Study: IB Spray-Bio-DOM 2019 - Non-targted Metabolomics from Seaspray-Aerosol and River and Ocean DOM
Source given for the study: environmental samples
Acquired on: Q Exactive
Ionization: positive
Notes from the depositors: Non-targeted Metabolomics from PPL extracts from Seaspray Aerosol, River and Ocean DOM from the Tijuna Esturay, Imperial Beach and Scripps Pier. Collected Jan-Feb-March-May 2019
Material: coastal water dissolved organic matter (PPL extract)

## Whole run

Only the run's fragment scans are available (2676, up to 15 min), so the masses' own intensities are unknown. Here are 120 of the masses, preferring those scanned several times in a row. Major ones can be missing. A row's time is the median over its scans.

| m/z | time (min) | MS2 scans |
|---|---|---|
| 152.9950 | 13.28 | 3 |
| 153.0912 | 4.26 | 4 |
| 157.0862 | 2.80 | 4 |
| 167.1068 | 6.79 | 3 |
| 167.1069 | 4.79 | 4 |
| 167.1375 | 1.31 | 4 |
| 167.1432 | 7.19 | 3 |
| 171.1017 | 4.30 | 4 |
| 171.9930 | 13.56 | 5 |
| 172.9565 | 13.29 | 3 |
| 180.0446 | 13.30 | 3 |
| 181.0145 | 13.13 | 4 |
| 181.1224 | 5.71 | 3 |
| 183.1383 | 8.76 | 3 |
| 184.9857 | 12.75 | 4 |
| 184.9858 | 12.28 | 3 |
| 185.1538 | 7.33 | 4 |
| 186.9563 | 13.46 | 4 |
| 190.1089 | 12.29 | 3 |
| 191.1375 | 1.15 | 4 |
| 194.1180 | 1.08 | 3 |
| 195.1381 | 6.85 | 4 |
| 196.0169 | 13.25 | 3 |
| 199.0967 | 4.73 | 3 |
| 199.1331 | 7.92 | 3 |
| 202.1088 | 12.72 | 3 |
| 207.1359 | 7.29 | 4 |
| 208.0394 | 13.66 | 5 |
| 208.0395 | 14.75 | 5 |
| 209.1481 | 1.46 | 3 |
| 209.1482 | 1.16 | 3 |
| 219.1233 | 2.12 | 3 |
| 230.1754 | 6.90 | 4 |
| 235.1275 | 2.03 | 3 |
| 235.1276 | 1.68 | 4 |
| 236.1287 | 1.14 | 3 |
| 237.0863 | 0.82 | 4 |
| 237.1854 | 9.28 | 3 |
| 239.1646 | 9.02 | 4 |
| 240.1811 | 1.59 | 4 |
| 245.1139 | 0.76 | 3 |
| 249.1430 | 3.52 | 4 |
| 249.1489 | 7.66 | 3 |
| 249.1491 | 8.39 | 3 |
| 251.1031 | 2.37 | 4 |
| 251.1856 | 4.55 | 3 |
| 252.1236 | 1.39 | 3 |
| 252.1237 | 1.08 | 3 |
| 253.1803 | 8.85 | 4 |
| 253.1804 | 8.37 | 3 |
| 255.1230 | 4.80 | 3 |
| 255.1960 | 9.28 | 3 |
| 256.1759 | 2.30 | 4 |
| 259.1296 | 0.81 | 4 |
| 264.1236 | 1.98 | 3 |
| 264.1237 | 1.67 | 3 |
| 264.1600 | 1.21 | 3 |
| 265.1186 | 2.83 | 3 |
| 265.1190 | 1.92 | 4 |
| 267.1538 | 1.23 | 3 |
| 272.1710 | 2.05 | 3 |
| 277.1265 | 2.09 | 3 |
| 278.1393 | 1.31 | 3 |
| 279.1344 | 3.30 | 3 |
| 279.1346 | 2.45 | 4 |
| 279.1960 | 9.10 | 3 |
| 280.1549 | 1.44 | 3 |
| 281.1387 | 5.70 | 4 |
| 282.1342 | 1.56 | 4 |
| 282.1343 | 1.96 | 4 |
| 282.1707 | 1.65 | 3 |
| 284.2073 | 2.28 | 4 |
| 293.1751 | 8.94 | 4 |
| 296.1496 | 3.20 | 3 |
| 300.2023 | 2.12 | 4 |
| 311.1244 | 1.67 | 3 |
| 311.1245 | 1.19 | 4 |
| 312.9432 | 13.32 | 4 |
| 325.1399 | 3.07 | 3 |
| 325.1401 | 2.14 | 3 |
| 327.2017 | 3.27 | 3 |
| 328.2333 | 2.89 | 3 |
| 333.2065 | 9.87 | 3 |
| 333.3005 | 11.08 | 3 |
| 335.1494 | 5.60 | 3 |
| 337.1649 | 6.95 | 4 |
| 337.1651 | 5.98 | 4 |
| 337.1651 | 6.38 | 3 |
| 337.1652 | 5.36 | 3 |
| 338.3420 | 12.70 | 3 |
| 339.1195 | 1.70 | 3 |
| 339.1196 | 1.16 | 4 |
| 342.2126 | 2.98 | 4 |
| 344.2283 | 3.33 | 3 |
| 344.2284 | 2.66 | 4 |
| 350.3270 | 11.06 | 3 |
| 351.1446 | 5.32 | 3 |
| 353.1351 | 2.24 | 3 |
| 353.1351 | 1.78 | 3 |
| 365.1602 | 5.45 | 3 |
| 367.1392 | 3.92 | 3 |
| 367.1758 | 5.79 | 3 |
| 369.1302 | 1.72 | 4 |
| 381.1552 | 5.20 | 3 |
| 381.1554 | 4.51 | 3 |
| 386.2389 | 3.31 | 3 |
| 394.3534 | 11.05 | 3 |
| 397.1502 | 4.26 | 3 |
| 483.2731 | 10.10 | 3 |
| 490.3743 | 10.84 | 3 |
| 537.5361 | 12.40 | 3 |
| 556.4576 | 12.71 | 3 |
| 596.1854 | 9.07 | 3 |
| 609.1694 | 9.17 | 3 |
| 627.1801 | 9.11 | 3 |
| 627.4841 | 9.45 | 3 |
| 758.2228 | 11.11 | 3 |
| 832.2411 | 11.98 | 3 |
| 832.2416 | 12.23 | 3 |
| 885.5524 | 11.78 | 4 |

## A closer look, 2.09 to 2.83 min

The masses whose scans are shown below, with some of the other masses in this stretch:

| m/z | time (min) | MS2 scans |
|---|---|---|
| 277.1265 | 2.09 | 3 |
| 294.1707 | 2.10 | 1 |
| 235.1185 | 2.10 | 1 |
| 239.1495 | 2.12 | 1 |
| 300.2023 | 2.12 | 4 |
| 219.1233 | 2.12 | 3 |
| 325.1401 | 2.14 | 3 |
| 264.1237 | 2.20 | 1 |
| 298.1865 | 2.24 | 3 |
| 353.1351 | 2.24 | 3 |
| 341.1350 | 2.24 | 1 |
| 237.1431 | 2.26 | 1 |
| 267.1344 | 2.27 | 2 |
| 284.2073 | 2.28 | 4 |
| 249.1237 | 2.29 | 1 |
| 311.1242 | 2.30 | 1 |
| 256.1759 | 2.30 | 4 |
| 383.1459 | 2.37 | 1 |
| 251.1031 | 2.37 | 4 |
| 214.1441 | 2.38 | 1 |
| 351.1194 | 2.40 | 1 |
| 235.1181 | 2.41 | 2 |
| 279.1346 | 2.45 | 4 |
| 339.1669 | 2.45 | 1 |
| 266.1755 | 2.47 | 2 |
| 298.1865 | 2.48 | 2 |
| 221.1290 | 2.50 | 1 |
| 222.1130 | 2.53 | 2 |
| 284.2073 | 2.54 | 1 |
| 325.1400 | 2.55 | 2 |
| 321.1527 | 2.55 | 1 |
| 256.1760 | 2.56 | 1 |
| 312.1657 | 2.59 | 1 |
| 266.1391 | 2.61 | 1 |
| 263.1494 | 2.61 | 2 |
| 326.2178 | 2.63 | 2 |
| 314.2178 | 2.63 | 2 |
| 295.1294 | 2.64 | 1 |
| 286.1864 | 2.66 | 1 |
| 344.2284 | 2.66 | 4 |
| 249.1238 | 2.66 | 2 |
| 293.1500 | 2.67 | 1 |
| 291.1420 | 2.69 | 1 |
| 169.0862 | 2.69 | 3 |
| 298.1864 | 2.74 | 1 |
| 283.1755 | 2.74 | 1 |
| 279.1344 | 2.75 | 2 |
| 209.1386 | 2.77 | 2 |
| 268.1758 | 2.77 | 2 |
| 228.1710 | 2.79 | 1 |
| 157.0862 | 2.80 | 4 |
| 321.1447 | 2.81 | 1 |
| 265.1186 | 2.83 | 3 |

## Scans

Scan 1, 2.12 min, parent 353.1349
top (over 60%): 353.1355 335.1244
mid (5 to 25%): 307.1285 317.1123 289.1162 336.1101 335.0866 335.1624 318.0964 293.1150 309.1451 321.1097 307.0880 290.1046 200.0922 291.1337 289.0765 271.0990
Tentative composition C16H21N2O7+. Estimated probability 0.75.
Peak formulas, by exact mass:
  353.1355 C16H21N2O7+ precursor
  335.1244 C16H19N2O6+ (H2O lost)
  321.1097 C15H17N2O6+ (CH4O lost)
  309.1451 C15H21N2O5+ (CO2 lost)
  307.1285 C15H19N2O5+ (CH2O2 lost)
  291.1337 C15H19N2O4+ (CH2O3 lost)
  289.1162 C12H19NO7+•
  200.0922 C9H14NO4+

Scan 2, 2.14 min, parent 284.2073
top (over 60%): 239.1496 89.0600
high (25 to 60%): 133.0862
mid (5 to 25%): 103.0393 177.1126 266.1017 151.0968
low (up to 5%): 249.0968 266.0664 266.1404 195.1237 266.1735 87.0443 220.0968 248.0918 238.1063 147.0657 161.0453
[M+NH4]+ of C12H26O6; best candidate, uncertain: 3,6,9,12,15-Pentaoxaheptadecan-1-ol, CCOCCOCCOCCOCCOCCO. Estimated probability 0.52.
Candidates for C12H26O6 [M+NH4]+, with the chance of each:
  0.52 3,6,9,12,15-Pentaoxaheptadecan-1-ol, CCOCCOCCOCCOCCOCCO
  0.48 none of these
Peak formulas, by exact mass:
  239.1496 C10H23O6+ (C2H7N lost)
  195.1237 C8H19O5+ (C4H11NO lost)
  151.0968 C6H15O4+
  133.0862 C6H13O3+
  103.0393 C4H7O3+
  89.0600 C4H9O2+
  87.0443 C4H7O2+

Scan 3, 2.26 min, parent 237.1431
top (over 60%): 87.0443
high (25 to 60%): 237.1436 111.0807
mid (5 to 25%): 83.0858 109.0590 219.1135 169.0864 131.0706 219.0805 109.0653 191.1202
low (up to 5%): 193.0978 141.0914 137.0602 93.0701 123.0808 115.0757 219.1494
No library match. Formula: undetermined. Small ions: 131.0706 C6H11O3+, 87.0443 C4H7O2+, 83.0858 C6H11+.

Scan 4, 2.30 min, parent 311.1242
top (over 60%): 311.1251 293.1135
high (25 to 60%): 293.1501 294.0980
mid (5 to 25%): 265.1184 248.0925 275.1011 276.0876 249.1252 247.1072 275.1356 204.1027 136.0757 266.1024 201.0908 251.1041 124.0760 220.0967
Likely formula C14H18N2O6 ([M+H]+, ion C14H19N2O6+). Estimated probability 0.85.
Peak formulas, by exact mass:
  311.1251 C14H19N2O6+ precursor
  294.0980 C14H16NO6+ (NH3 lost)
  293.1135 C14H17N2O5+ (H2O lost)
  276.0876 C14H14NO5+ (H2O + NH3 lost)
  266.1024 C13H16NO5+ (CH3NO lost)
  265.1184 C13H17N2O4+ (CH2O2 lost)
  251.1041 C12H15N2O4+ (C2H4O2 lost)
  248.0925 C13H14NO4+ (CH5NO2 lost)
  247.1072 C13H15N2O3+ (CH2O2 + H2O lost)
  220.0967 C12H14NO3+ (C2H5NO3 lost)
  204.1027 C12H14NO2+
  201.0908 C13H13O2+
  136.0757 C8H10NO+
  124.0760 C7H10NO+

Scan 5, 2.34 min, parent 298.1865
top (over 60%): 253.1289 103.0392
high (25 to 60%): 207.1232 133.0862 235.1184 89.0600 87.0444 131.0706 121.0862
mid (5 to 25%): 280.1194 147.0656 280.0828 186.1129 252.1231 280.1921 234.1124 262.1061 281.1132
Likely formula C12H24O7 ([M+NH4]+, ion C12H28NO7+). Estimated probability 0.80.
Candidates for C12H24O7 [M+NH4]+, with the chance of each:
  0.26 CCOC(=O)COCCOCCOCCOCCO
  0.74 none of these
Peak formulas, by exact mass:
  253.1289 C10H21O7+ (C2H7N lost)
  235.1184 C10H19O6+
  207.1232 C9H19O5+ (C3H9NO2 lost)
  186.1129 C9H16NO3+
  147.0656 C6H11O4+
  133.0862 C6H13O3+
  131.0706 C6H11O3+
  103.0392 C4H7O3+
  89.0600 C4H9O2+
  87.0444 C4H7O2+

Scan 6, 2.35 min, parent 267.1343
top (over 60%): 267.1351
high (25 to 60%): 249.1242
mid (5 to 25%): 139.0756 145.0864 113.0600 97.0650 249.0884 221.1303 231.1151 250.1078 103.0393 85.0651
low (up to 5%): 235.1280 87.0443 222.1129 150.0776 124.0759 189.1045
Tentative composition C13H19N2O4+. A better scan would help confirm this. Estimated probability 0.89.
Peak formulas, by exact mass:
  267.1351 C13H19N2O4+ precursor
  250.1078 C13H16NO4+ (NH3 lost)
  249.1242 C13H17N2O3+ (H2O lost)
  222.1129 C12H16NO3+ (CH3NO lost)
  145.0864 C7H13O3+
  139.0756 C8H11O2+
  124.0759 C7H10NO+
  113.0600 C6H9O2+
  103.0393 C4H7O3+
  97.0650 C6H9O+
  87.0443 C4H7O2+
  85.0651 C5H9O+

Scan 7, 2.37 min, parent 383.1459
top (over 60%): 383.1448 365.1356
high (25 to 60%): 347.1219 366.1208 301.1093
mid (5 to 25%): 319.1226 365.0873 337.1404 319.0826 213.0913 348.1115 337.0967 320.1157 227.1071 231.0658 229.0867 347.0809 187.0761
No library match. Formula: undetermined. Mass differences fit H2O to 365.1356, CH2O2 to 337.1404.

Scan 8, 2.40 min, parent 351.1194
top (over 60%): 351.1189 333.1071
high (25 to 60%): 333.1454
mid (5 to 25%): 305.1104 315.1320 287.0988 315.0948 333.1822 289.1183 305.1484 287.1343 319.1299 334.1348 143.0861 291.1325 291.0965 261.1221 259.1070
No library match. Formula: undetermined. Small ions: 143.0861 C11H11+.

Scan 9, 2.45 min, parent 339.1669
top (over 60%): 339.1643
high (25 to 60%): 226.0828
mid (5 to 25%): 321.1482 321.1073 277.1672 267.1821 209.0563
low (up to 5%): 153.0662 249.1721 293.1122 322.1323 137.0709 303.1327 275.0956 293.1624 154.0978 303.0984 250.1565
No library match. Tentative formulas, best first: C15H23N4O5+ 0.55. If right, neutral C15H22N4O5, [M+H]+. Assuming C15H23N4O5+: assigned ions: 277.1672 C14H21N4O2+, 267.1821 C13H23N4O2+, 249.1721 C13H21N4O+, 226.0828 C9H12N3O4+, 209.0563 C9H9N2O4+, 154.0978 C7H12N3O+, 153.0662 C7H9N2O2+, 137.0709 C7H9N2O+.

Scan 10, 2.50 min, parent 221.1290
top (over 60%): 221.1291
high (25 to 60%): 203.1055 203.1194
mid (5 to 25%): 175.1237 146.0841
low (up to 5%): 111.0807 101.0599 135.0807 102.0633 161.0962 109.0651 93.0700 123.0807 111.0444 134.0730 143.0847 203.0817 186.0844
Likely formula C12H16N2O2 ([M+H]+, ion C12H17N2O2+).

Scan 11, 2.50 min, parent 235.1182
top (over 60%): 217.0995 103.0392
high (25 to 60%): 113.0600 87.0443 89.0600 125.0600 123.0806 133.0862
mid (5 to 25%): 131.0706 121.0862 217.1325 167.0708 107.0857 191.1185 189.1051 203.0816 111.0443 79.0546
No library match. Formula: undetermined. Mass differences fit C6H10O4 to 89.0600. Small ions: 133.0862 C6H13O3+, 131.0706 C6H11O3+, 113.0600 C6H9O2+, 103.0392 C4H7O3+, 89.0600 C4H9O2+, 87.0443 C4H7O2+.

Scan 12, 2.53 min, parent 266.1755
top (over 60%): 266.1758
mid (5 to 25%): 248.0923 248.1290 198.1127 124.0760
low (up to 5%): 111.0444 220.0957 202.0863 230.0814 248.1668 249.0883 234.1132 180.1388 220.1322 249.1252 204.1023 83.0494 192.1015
Tentative composition C15H24NO3+.

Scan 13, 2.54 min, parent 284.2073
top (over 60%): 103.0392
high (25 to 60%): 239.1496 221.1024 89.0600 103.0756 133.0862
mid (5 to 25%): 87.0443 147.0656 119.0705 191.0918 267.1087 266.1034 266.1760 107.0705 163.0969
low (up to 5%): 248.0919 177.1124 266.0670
Likely formula C12H26O6 ([M+NH4]+, ion C12H30NO6+). Estimated probability 0.90.
Peak formulas, by exact mass:
  239.1496 C10H23O6+ (C2H7N lost)
  147.0656 C6H11O4+
  133.0862 C6H13O3+
  119.0705 C5H11O3+
  107.0705 C4H11O3+
  103.0756 C5H11O2+
  103.0392 C4H7O3+
  89.0600 C4H9O2+
  87.0443 C4H7O2+

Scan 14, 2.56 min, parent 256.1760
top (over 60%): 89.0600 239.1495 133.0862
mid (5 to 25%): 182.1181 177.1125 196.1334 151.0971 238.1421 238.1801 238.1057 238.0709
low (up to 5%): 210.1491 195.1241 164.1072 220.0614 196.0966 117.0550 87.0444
[M+NH4]+ of C10H22O6, probably pentaethylene glycol, OCCOCCOCCOCCOCCO. Estimated probability 0.89.
Candidates for C10H22O6 [M+NH4]+, with the chance of each:
  0.89 pentaethylene glycol, OCCOCCOCCOCCOCCO
  0.11 none of these
Peak formulas, by exact mass:
  239.1495 C10H23O6+ (NH3 lost)
  177.1125 C8H17O4+ from *CCOCCOCCOCCO
  151.0971 C6H15O4+ from *OCCOCCOCCO
  133.0862 C6H13O3+ from *CCOCCOCCO
  89.0600 C4H9O2+ from *CCOCCO

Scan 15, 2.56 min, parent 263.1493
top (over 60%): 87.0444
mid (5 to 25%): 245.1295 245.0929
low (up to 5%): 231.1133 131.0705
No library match. Tentative formulas, best first: C12H23O6+ 0.51. If right, neutral C12H22O6, [M+H]+. Small ions: 87.0444 C4H7O2+.

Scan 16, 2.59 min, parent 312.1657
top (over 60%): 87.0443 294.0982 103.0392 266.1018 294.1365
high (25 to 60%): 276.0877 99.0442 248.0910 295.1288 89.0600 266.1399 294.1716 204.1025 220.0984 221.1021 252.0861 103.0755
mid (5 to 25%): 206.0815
The ion is C12H26NO8+. A better scan would help confirm this.

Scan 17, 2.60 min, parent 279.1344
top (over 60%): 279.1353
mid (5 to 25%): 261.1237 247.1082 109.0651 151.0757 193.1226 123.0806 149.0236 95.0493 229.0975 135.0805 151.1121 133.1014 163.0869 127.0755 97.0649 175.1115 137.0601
Tentative composition C14H19N2O4+. Estimated probability 0.84.
Peak formulas, by exact mass:
  279.1353 C14H19N2O4+ precursor
  261.1237 C14H17N2O3+ (H2O lost)
  247.1082 C13H15N2O3+ (CH4O lost)
  229.0975 C13H13N2O2+
  193.1226 C12H17O2+ (C2H2N2O2 lost)
  175.1115 C12H15O+
  163.0869 C9H11N2O+
  151.1121 C10H15O+
  151.0757 C9H11O2+
  149.0236 C8H5O3+
  137.0601 C8H9O2+
  135.0805 C9H11O+
  133.1014 C10H13+
  127.0755 C7H11O2+
  109.0651 C7H9O+
  97.0649 C6H9O+
  95.0493 C6H7O+

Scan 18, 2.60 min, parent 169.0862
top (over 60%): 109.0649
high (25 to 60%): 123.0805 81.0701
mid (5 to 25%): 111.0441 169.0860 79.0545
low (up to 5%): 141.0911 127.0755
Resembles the [M+H-H2O]+ spectrum of Vanylglycol (COc1cc(C(O)CO)ccc1O, m/z 167.0703); the precursor differs by +H2. (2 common, 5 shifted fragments) Ion formula C9H13O3+. The scaffold is a hypothesis.
Peak formulas, by exact mass:
  169.0860 C9H13O3+ precursor
  127.0755 C7H11O2+ (C2H2O lost)
  111.0441 C6H7O2+ (C3H6O lost)
  109.0649 C7H9O+ (C2H4O2 lost)
  81.0701 C6H9+ (C3H4O3 lost)
  79.0545 C6H7+ (C3H6O3 lost)

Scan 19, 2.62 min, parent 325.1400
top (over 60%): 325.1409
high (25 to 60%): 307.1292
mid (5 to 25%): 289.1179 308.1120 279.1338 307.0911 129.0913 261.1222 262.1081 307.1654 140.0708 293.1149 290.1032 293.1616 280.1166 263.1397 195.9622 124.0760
The ion is C15H21N2O6+. Estimated probability 0.99.
Peak formulas, by exact mass:
  325.1409 C15H21N2O6+ precursor
  307.1292 C15H19N2O5+ (H2O lost)
  290.1032 C15H16NO5+ (H2O + NH3 lost)
  289.1179 C15H17N2O4+ (2 H2O lost)
  279.1338 C14H19N2O4+ (CH2O2 lost)
  263.1397 C14H19N2O3+ (CH2O3 lost)
  262.1081 C14H16NO4+ (CH5NO2 lost)
  140.0708 C7H10NO2+
  129.0913 C7H13O2+
  124.0760 C7H10NO+

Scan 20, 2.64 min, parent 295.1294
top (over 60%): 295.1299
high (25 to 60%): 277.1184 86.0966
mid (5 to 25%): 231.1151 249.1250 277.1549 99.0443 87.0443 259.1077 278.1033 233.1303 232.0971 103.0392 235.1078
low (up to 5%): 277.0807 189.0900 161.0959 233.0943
The ion is C14H19N2O5+. Estimated probability 1.00.
Peak formulas, by exact mass:
  295.1299 C14H19N2O5+ precursor
  278.1033 C14H16NO5+ (NH3 lost)
  277.1184 C14H17N2O4+ (H2O lost)
  259.1077 C14H15N2O3+ (2 H2O lost)
  235.1078 C12H15N2O3+ (C2H4O2 lost)
  232.0971 C13H14NO3+ (CH5NO2 lost)
  161.0959 C11H13O+
  103.0392 C4H7O3+
  99.0443 C5H7O2+
  87.0443 C4H7O2+
  86.0966 C5H12N+

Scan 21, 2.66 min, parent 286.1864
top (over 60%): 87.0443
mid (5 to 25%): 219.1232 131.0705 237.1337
Likely formula C11H24O7 ([M+NH4]+, ion C11H28NO7+). Estimated probability 0.71.
Candidates for C11H24O7 [M+NH4]+, with the chance of each:
  0.15 COC(O)COCCOCCOCCOCCO
  0.85 none of these
Peak formulas, by exact mass:
  237.1337 C10H21O6+
  219.1232 C10H19O5+
  131.0705 C6H11O3+
  87.0443 C4H7O2+

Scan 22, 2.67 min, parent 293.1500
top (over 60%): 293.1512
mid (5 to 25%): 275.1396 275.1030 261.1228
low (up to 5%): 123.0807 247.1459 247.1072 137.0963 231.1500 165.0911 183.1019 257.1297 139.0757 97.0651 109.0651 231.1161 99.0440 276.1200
The ion is C15H21N2O4+. May be an in-source fragment. Estimated probability 1.00.
Peak formulas, by exact mass:
  293.1512 C15H21N2O4+ precursor
  275.1396 C15H19N2O3+ (H2O lost)
  257.1297 C15H17N2O2+ (2 H2O lost)
  247.1072 C13H15N2O3+ (C2H6O lost)
  231.1500 C14H19N2O+ (CH2O3 lost)
  183.1019 C10H15O3+
  165.0911 C10H13O2+
  139.0757 C8H11O2+
  137.0963 C9H13O+
  109.0651 C7H9O+
  99.0440 C5H7O2+
  97.0651 C6H9O+

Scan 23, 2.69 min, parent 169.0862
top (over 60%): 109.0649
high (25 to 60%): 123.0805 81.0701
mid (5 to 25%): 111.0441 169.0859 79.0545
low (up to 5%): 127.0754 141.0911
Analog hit: Vanylglycol | COc1cc(C(O)CO)ccc1O | [M+H-H2O]+ | delta +2.0157 | +H2. (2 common, 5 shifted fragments) That gives C9H13O3+. Treat the relationship as a lead only.
Peak formulas, by exact mass:
  169.0859 C9H13O3+ precursor
  127.0754 C7H11O2+ (C2H2O lost)
  111.0441 C6H7O2+ (C3H6O lost)
  109.0649 C7H9O+ (C2H4O2 lost)
  81.0701 C6H9+ (C3H4O3 lost)
  79.0545 C6H7+ (C3H6O3 lost)

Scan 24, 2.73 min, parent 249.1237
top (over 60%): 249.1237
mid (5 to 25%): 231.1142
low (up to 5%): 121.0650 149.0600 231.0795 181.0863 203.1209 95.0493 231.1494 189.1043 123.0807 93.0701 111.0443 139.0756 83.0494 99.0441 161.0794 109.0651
The ion is C13H17N2O3+. Estimated probability 0.95.
Peak formulas, by exact mass:
  249.1237 C13H17N2O3+ precursor
  231.1142 C13H15N2O2+ (H2O lost)
  181.0863 C10H13O3+ (C3H4N2 lost)
  149.0600 C9H9O2+
  139.0756 C8H11O2+
  121.0650 C8H9O+
  111.0443 C6H7O2+
  109.0651 C7H9O+
  99.0441 C5H7O2+
  95.0493 C6H7O+
  93.0701 C7H9+
  83.0494 C5H7O+

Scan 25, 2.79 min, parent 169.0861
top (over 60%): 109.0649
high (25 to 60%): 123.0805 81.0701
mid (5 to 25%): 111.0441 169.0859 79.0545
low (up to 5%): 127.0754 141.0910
The ion is C9H13O3+. Estimated probability 1.00.
Peak formulas, by exact mass:
  169.0859 C9H13O3+ precursor
  111.0441 C6H7O2+ (C3H6O lost)
  109.0649 C7H9O+ (C2H4O2 lost)
  81.0701 C6H9+ (C3H4O3 lost)
  79.0545 C6H7+ (C3H6O3 lost)

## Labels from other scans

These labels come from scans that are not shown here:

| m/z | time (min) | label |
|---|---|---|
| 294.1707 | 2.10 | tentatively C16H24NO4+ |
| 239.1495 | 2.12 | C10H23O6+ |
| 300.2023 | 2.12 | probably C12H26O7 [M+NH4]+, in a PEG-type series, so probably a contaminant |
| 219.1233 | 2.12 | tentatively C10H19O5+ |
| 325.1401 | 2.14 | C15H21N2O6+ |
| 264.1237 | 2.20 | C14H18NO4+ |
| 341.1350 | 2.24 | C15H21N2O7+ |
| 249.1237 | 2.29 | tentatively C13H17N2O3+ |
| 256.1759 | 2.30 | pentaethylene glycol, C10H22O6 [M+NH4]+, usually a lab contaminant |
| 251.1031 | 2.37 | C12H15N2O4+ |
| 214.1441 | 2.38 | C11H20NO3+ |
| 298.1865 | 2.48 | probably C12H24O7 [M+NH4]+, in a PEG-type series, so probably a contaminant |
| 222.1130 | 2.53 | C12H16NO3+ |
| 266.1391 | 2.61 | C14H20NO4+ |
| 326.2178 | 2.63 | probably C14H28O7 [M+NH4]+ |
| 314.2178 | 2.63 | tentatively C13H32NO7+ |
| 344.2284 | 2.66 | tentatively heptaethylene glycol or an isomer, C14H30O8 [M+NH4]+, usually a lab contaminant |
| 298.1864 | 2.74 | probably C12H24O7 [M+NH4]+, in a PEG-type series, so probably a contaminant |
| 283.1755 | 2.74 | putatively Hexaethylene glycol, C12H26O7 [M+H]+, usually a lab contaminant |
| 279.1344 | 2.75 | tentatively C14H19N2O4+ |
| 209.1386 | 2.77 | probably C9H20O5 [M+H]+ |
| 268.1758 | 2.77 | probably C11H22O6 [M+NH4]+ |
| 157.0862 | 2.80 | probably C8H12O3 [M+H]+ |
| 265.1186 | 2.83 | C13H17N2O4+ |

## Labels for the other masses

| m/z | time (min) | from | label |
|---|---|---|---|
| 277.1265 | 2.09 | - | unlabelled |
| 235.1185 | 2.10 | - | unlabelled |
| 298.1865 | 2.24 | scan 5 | probably C12H24O7 [M+NH4]+ |
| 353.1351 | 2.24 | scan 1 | tentatively C16H21N2O7+ |
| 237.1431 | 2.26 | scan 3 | unlabelled |
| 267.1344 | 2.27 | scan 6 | tentatively C13H19N2O4+ |
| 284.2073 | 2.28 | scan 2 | tentatively 3,6,9,12,15-Pentaoxaheptadecan-1-ol, C12H26O6 [M+NH4]+, usually a lab contaminant |
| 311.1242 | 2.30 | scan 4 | probably C14H18N2O6 [M+H]+ |
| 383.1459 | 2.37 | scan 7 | unlabelled |
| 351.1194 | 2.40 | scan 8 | unlabelled |
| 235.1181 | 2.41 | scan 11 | unlabelled |
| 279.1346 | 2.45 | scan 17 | tentatively C14H19N2O4+ |
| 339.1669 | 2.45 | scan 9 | unlabelled |
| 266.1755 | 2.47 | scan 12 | tentatively C15H24NO3+ |
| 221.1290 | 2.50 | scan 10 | probably C12H16N2O2 [M+H]+ |
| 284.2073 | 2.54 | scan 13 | probably C12H26O6 [M+NH4]+, in a PEG-type series, so probably a contaminant |
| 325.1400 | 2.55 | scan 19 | C15H21N2O6+ |
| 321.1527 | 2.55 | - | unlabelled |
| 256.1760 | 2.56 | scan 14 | likely pentaethylene glycol, C10H22O6 [M+NH4]+, usually a lab contaminant |
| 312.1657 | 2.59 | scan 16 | probably C12H26NO8+ |
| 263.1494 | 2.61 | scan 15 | unlabelled |
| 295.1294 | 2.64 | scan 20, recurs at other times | C14H19N2O5+ (perhaps background, or a peak's tail) |
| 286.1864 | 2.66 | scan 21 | probably C11H24O7 [M+NH4]+ |
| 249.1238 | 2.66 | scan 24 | C13H17N2O3+ |
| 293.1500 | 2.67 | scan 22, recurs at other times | C15H21N2O4+ (perhaps background, or a peak's tail) |
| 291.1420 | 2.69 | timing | probably [M+Na]+ of the molecule that gives 286.1864 (C11H24O7) |
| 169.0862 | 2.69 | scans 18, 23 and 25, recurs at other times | C9H13O3+ (perhaps background, or a peak's tail) |
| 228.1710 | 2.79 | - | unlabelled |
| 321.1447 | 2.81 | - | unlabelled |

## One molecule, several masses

- At 2.66 min, 2 masses probably come from one molecule, C11H24O7: 286.1864 [M+NH4]+ and 291.1420 [M+Na]+.